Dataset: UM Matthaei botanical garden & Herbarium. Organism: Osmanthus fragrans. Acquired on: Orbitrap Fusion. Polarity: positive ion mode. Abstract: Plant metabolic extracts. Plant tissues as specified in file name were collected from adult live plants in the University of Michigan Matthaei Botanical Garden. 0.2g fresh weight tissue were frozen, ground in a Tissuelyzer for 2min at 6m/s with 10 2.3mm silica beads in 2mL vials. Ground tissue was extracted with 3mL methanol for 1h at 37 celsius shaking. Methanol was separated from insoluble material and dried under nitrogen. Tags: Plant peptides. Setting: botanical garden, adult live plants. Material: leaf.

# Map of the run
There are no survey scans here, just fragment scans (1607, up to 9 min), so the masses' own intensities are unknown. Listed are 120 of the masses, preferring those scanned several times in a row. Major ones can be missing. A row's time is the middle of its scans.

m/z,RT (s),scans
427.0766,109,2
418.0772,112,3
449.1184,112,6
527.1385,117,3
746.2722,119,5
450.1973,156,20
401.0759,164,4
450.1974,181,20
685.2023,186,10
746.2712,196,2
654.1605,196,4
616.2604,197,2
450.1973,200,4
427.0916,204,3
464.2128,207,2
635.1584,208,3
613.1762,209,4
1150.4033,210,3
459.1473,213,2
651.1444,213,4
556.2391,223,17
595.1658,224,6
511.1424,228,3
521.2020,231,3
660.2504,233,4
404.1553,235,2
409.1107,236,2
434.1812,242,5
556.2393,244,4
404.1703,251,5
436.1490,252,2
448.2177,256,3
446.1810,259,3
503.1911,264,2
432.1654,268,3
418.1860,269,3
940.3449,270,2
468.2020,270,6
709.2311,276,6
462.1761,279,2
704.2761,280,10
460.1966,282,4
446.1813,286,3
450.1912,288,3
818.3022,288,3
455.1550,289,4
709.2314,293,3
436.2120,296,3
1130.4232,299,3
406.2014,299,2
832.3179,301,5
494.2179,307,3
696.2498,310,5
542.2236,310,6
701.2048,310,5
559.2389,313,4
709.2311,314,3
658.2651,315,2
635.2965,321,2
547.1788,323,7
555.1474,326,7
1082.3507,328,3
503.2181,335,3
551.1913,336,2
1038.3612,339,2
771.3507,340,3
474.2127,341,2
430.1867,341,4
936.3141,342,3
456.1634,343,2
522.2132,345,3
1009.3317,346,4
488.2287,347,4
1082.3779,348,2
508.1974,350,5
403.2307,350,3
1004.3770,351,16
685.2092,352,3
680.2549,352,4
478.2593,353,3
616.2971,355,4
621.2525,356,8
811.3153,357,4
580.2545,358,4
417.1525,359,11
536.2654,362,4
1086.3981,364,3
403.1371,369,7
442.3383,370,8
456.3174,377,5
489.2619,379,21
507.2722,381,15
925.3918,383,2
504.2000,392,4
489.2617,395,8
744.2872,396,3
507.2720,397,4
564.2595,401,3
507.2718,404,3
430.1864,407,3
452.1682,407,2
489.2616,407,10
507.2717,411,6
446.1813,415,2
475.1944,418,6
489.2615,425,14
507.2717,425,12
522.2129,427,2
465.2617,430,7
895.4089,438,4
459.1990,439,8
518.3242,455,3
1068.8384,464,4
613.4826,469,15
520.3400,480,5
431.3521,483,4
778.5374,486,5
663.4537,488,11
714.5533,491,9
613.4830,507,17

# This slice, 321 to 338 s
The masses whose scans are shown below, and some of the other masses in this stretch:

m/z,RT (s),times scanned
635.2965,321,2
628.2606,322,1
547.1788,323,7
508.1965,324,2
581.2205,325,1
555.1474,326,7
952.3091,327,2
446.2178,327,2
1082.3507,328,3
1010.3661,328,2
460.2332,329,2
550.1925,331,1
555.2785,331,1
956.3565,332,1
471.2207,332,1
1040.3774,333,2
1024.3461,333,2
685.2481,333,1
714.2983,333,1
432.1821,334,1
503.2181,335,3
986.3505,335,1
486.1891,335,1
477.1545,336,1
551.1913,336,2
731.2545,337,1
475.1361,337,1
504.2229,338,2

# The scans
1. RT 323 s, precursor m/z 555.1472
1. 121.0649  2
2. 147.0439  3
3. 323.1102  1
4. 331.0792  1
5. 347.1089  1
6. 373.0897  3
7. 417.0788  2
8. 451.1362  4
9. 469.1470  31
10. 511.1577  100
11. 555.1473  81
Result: Ion C26H28NaO12+, likely [M+Na]+ of C26H28O12; structure open.
Annotated peaks:
- 469.1470 C23H26NaO9+ loss of C3H2O3
- 511.1577 C25H28NaO10+ loss of CO2
- 555.1473 C26H28NaO12+ (precursor)

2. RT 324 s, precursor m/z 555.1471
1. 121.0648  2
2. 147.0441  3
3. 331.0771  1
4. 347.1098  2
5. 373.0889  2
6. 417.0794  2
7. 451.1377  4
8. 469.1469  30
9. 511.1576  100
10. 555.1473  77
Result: Ion C26H28NaO12+, likely [M+Na]+ of C26H28O12; structure open.
Annotated peaks:
- 469.1469 C23H26NaO9+ loss of C3H2O3
- 511.1576 C25H28NaO10+ loss of CO2
- 555.1473 C26H28NaO12+ (precursor)

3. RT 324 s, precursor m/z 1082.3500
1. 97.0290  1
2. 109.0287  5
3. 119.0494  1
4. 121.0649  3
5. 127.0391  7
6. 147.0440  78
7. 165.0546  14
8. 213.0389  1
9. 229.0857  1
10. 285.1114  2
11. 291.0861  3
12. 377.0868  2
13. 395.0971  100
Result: Ion C52H60NO24+, likely [2M+NH4]+ of C26H28O12; structure open. Another ion of the same compound would help confirm this.
Annotated peaks:
- 109.0287 C6H5O2+
- 127.0391 C6H7O3+
- 147.0440 C9H7O2+
- 165.0546 C9H9O3+
- 395.0971 C18H19O10+

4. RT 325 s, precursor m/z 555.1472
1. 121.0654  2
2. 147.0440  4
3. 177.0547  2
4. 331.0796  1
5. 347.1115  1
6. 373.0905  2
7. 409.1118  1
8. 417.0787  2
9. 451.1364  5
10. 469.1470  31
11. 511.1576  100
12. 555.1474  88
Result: Ion C26H28NaO12+, likely [M+Na]+ of C26H28O12; structure open.
Annotated peaks:
- 451.1364 C23H24NaO8+
- 469.1470 C23H26NaO9+ loss of C3H2O3
- 511.1576 C25H28NaO10+ loss of CO2
- 555.1474 C26H28NaO12+ (precursor)

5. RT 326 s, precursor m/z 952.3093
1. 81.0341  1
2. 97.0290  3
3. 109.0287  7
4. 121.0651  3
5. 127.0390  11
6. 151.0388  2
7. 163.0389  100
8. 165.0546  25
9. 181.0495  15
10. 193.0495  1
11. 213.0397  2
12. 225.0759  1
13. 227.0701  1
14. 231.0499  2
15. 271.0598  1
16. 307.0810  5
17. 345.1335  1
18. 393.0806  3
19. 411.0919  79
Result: By mass alone: 127.0390 C6H7O3+, 109.0287 C6H5O2+. Formula: undetermined. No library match.

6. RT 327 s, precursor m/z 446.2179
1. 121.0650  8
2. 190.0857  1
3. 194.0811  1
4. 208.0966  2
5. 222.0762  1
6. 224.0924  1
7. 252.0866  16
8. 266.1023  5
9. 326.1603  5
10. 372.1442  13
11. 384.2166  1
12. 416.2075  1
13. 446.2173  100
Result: Candidate ion formulas, none certain: C24H32NO7+, score 0.89. Assuming C24H32NO7+: fragments: 416.2075 C23H30NO6+, 372.1442 C20H22NO6+, 326.1603 C16H24NO6+, 266.1023 C13H16NO5+, 252.0866 C12H14NO5+, 224.0924 C11H14NO4+, 222.0762 C11H12NO4+, 208.0966 C11H14NO3+, 194.0811 C10H12NO3+, 121.0650 C8H9O+. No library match.

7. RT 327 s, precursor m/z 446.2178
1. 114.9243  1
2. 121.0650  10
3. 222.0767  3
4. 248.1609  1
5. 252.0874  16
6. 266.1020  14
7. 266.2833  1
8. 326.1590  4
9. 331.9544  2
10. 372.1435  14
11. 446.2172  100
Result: Candidate ion formulas, none certain: C24H32NO7+, score 0.83. Assuming C24H32NO7+: fragments: 372.1435 C20H22NO6+, 326.1590 C16H24NO6+, 266.1020 C13H16NO5+, 252.0874 C12H14NO5+, 222.0767 C11H12NO4+, 121.0650 C8H9O+. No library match.

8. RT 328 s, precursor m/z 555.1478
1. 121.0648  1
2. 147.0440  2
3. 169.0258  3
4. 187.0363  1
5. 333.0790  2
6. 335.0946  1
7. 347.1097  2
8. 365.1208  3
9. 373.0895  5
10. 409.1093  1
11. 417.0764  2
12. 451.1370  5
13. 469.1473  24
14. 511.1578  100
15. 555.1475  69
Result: Ion C26H28NaO12+, likely [M+Na]+ of C26H28O12; structure open.
Annotated peaks:
- 373.0895 C17H18NaO8+
- 451.1370 C23H24NaO8+
- 469.1473 C23H26NaO9+ loss of C3H2O3
- 511.1578 C25H28NaO10+ loss of CO2
- 555.1475 C26H28NaO12+ (precursor)

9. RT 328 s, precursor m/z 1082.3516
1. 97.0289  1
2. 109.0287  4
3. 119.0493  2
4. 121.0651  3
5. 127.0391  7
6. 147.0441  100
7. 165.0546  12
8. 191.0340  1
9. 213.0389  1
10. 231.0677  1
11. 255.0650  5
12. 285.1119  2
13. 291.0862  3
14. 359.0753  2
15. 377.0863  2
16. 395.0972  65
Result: Ion C52H60NO24+, likely [2M+NH4]+ of C26H28O12; structure open. Another ion of the same compound would help confirm this.
Annotated peaks:
- 127.0391 C6H7O3+
- 147.0441 C9H7O2+
- 165.0546 C9H9O3+
- 255.0650 C15H11O4+
- 395.0972 C18H19O10+

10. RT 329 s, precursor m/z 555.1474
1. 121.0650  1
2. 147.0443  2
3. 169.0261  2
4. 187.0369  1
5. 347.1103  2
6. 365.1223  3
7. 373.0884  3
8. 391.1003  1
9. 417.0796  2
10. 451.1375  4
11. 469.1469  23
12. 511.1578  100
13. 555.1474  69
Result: Ion C26H28NaO12+, likely [M+Na]+ of C26H28O12; structure open.
Annotated peaks:
- 469.1469 C23H26NaO9+ loss of C3H2O3
- 511.1578 C25H28NaO10+ loss of CO2
- 555.1474 C26H28NaO12+ (precursor)

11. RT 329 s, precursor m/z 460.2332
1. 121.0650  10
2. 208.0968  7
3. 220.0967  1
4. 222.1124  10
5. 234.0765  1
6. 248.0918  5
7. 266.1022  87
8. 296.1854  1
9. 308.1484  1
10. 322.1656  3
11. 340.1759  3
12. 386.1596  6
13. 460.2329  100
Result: Ion formula probably C25H34NO7+.
Annotated peaks:
- 121.0650 C8H9O+
- 208.0968 C11H14NO3+
- 222.1124 C12H16NO3+
- 248.0918 C13H14NO4+
- 266.1022 C13H16NO5+
- 386.1596 C21H24NO6+ loss of C4H10O
- 460.2329 C25H34NO7+ (precursor)

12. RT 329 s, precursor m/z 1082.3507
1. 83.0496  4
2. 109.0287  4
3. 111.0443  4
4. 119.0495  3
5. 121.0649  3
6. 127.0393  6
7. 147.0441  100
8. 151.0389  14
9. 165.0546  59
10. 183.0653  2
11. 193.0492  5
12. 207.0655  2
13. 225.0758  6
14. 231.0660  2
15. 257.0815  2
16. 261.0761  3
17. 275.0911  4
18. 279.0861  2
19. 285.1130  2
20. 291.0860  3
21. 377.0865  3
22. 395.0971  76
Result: Ion C52H60NO24+, likely [2M+NH4]+ of C26H28O12; structure open. Another ion of the same compound would help confirm this.
Annotated peaks:
- 83.0496 C5H7O+
- 111.0443 C6H7O2+
- 127.0393 C6H7O3+
- 147.0441 C9H7O2+
- 151.0389 C8H7O3+
- 165.0546 C9H9O3+
- 193.0492 C10H9O4+
- 225.0758 C11H13O5+
- 395.0971 C18H19O10+

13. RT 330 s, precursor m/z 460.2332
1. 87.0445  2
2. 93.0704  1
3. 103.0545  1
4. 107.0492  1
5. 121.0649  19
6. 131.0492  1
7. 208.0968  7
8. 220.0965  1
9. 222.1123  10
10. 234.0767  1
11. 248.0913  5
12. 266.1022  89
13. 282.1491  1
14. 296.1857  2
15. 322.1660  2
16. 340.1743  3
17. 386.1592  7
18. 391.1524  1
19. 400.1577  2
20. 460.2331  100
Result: Ion formula probably C25H34NO7+.
Annotated peaks:
- 121.0649 C8H9O+
- 208.0968 C11H14NO3+
- 222.1123 C12H16NO3+
- 248.0913 C13H14NO4+
- 266.1022 C13H16NO5+
- 386.1592 C21H24NO6+ loss of C4H10O
- 460.2331 C25H34NO7+ (precursor)

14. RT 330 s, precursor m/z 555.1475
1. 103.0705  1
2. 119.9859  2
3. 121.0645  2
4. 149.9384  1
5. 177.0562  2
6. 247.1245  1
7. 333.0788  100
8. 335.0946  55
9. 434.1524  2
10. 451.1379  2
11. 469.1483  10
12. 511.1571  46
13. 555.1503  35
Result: Ion formula probably C26H28NaO12+.
Annotated peaks:
- 333.0788 C11H18NaO10+
- 335.0946 C11H20NaO10+
- 469.1483 C23H26NaO9+ loss of C3H2O3
- 511.1571 C25H28NaO10+ loss of CO2
- 555.1503 C26H28NaO12+ (precursor)

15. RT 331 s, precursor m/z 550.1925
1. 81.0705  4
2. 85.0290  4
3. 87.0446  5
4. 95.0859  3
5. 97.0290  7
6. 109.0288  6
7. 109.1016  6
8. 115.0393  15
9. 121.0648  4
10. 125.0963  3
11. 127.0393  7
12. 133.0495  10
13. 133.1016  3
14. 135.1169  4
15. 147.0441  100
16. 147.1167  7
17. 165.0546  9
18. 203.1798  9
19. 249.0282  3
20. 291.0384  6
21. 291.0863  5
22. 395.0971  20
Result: Comes out with scan 1, and the two masses fit one molecule, C26H28O12, as [M+Na]+ there and [M+NH4]+ here. That would make the ion C26H32NO12+.
Annotated peaks:
- 87.0446 C4H7O2+
- 97.0290 C5H5O2+
- 109.0288 C6H5O2+
- 109.1016 C8H13+
- 115.0393 C5H7O3+
- 127.0393 C6H7O3+
- 133.0495 C5H9O4+
- 147.0441 C9H7O2+
- 147.1167 C11H15+
- 165.0546 C9H9O3+
- 203.1798 C15H23+
- 291.0863 C15H15O6+
- 395.0971 C18H19O10+

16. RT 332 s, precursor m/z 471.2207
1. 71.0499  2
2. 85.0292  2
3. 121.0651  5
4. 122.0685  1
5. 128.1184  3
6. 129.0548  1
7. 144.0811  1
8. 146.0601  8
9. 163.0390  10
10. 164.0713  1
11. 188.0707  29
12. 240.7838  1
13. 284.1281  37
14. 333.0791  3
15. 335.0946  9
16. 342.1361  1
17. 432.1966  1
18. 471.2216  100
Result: Ion formula probably C23H35O10+. A better scan would help confirm this.

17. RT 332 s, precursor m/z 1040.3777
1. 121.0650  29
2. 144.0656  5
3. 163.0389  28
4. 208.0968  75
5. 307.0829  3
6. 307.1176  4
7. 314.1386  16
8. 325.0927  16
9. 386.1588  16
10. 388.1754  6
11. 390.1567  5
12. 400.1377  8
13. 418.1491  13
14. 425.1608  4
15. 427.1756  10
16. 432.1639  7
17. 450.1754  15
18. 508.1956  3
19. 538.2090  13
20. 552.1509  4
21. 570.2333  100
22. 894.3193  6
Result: By mass alone: 144.0656 C6H10NO3+, 121.0650 C8H9O+. Formula: undetermined. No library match.

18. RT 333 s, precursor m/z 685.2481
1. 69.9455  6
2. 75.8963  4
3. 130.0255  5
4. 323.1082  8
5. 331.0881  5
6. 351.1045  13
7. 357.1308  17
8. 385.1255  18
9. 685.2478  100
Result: Ion formula probably C33H42NaO14+. A better scan would help confirm this.
Annotated peaks:
- 331.0881 C10H19O12+
- 351.1045 C15H20NaO8+
- 357.1308 C18H22NaO6+
- 385.1255 C19H22NaO7+
- 685.2478 C33H42NaO14+ (precursor)

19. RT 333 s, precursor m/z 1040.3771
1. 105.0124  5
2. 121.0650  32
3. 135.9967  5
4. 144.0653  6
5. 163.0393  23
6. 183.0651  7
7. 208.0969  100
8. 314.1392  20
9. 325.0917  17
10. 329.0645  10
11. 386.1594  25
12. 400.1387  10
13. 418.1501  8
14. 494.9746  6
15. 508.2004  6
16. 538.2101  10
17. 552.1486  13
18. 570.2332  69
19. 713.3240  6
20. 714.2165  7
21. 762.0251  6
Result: By mass alone: 144.0653 C6H10NO3+, 121.0650 C8H9O+. Formula: undetermined. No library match.

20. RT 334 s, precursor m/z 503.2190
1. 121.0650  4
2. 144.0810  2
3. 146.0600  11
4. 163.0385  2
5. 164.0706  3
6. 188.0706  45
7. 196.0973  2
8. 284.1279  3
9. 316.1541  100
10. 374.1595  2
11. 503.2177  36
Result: Ion formula probably C29H31N2O6+.
Annotated peaks:
- 146.0600 C9H8NO+
- 188.0706 C11H10NO2+
- 316.1541 C18H22NO4+
- 503.2177 C29H31N2O6+ (precursor)

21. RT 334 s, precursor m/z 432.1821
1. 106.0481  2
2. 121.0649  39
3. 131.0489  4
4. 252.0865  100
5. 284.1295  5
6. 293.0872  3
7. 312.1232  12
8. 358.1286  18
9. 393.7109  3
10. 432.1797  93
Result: By mass alone: 121.0649 C8H9O+. Candidate ion formulas, none certain: C23H27FNO6+, score 0.18. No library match.

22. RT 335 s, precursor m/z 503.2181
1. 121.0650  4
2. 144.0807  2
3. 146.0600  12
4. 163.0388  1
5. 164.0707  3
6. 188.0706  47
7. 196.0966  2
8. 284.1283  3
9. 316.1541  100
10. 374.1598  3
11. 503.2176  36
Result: Ion formula probably C29H31N2O6+.
Annotated peaks:
- 146.0600 C9H8NO+
- 188.0706 C11H10NO2+
- 316.1541 C18H22NO4+
- 503.2176 C29H31N2O6+ (precursor)

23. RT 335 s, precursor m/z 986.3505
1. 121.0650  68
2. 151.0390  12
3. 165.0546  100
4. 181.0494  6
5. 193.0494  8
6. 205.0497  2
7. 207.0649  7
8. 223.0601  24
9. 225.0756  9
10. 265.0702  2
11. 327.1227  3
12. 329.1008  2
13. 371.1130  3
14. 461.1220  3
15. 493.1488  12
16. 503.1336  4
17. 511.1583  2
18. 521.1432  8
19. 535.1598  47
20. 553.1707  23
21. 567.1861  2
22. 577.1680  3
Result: Ion C44H60NO24+, likely [M+NH4]+ of C44H56O24; structure open.
Annotated peaks:
- 121.0650 C8H9O+
- 151.0390 C8H7O3+
- 165.0546 C9H9O3+
- 181.0494 C9H9O4+
- 193.0494 C10H9O4+
- 207.0649 C11H11O4+
- 223.0601 C11H11O5+
- 225.0756 C11H13O5+
- 493.1488 C27H25O9+
- 503.1336 C28H23O9+
- 553.1707 C29H29O11+

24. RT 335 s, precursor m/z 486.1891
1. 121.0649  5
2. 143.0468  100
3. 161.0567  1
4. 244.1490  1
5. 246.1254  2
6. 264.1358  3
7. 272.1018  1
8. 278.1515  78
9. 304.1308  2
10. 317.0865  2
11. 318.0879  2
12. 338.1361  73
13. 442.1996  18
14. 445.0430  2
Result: Mass differences fit CO2 to 442.1996. Candidate ion formulas, none certain: C22H33NO9P+, score 0.48; C27H29NNaO6+, score 0.31. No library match.

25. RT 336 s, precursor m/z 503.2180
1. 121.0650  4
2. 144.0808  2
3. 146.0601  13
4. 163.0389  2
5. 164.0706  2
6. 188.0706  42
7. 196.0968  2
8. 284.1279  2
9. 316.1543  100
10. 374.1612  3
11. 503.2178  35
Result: Ion formula probably C29H31N2O6+.
Annotated peaks:
- 121.0650 C8H9O+
- 146.0601 C9H8NO+
- 188.0706 C11H10NO2+
- 316.1543 C18H22NO4+
- 503.2178 C29H31N2O6+ (precursor)

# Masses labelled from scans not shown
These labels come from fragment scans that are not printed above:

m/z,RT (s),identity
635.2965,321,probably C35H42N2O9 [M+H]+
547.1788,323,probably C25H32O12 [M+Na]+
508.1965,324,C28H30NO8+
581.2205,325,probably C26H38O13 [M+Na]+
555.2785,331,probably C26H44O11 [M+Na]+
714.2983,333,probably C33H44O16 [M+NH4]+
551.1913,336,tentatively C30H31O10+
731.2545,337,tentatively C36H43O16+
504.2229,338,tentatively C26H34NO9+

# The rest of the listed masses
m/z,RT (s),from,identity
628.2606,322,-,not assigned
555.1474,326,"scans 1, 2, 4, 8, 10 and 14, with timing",probably [M+Na]+ of the molecule that gives 550.1925 (C26H28O12)
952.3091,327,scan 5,not assigned
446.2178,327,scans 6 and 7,not assigned
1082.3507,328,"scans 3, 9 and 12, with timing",probably [2M+NH4]+ of the molecule that gives 550.1925 (C26H28O12)
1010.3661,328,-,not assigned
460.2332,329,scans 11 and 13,tentatively C25H34NO7+
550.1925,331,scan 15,probably C26H28O12 [M+NH4]+
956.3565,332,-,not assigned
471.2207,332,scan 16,tentatively C23H35O10+
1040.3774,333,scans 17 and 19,not assigned
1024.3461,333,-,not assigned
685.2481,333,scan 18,tentatively C33H42NaO14+
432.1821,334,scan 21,not assigned
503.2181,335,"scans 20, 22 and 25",tentatively C29H31N2O6+
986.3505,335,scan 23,probably C44H56O24 [M+NH4]+
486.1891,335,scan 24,not assigned
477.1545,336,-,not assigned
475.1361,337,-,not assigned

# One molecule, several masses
- At 331 s, 3 masses probably come from one molecule, C26H28O12: 550.1925 [M+NH4]+, 555.1474 [M+Na]+ and 1082.3507 [2M+NH4]+.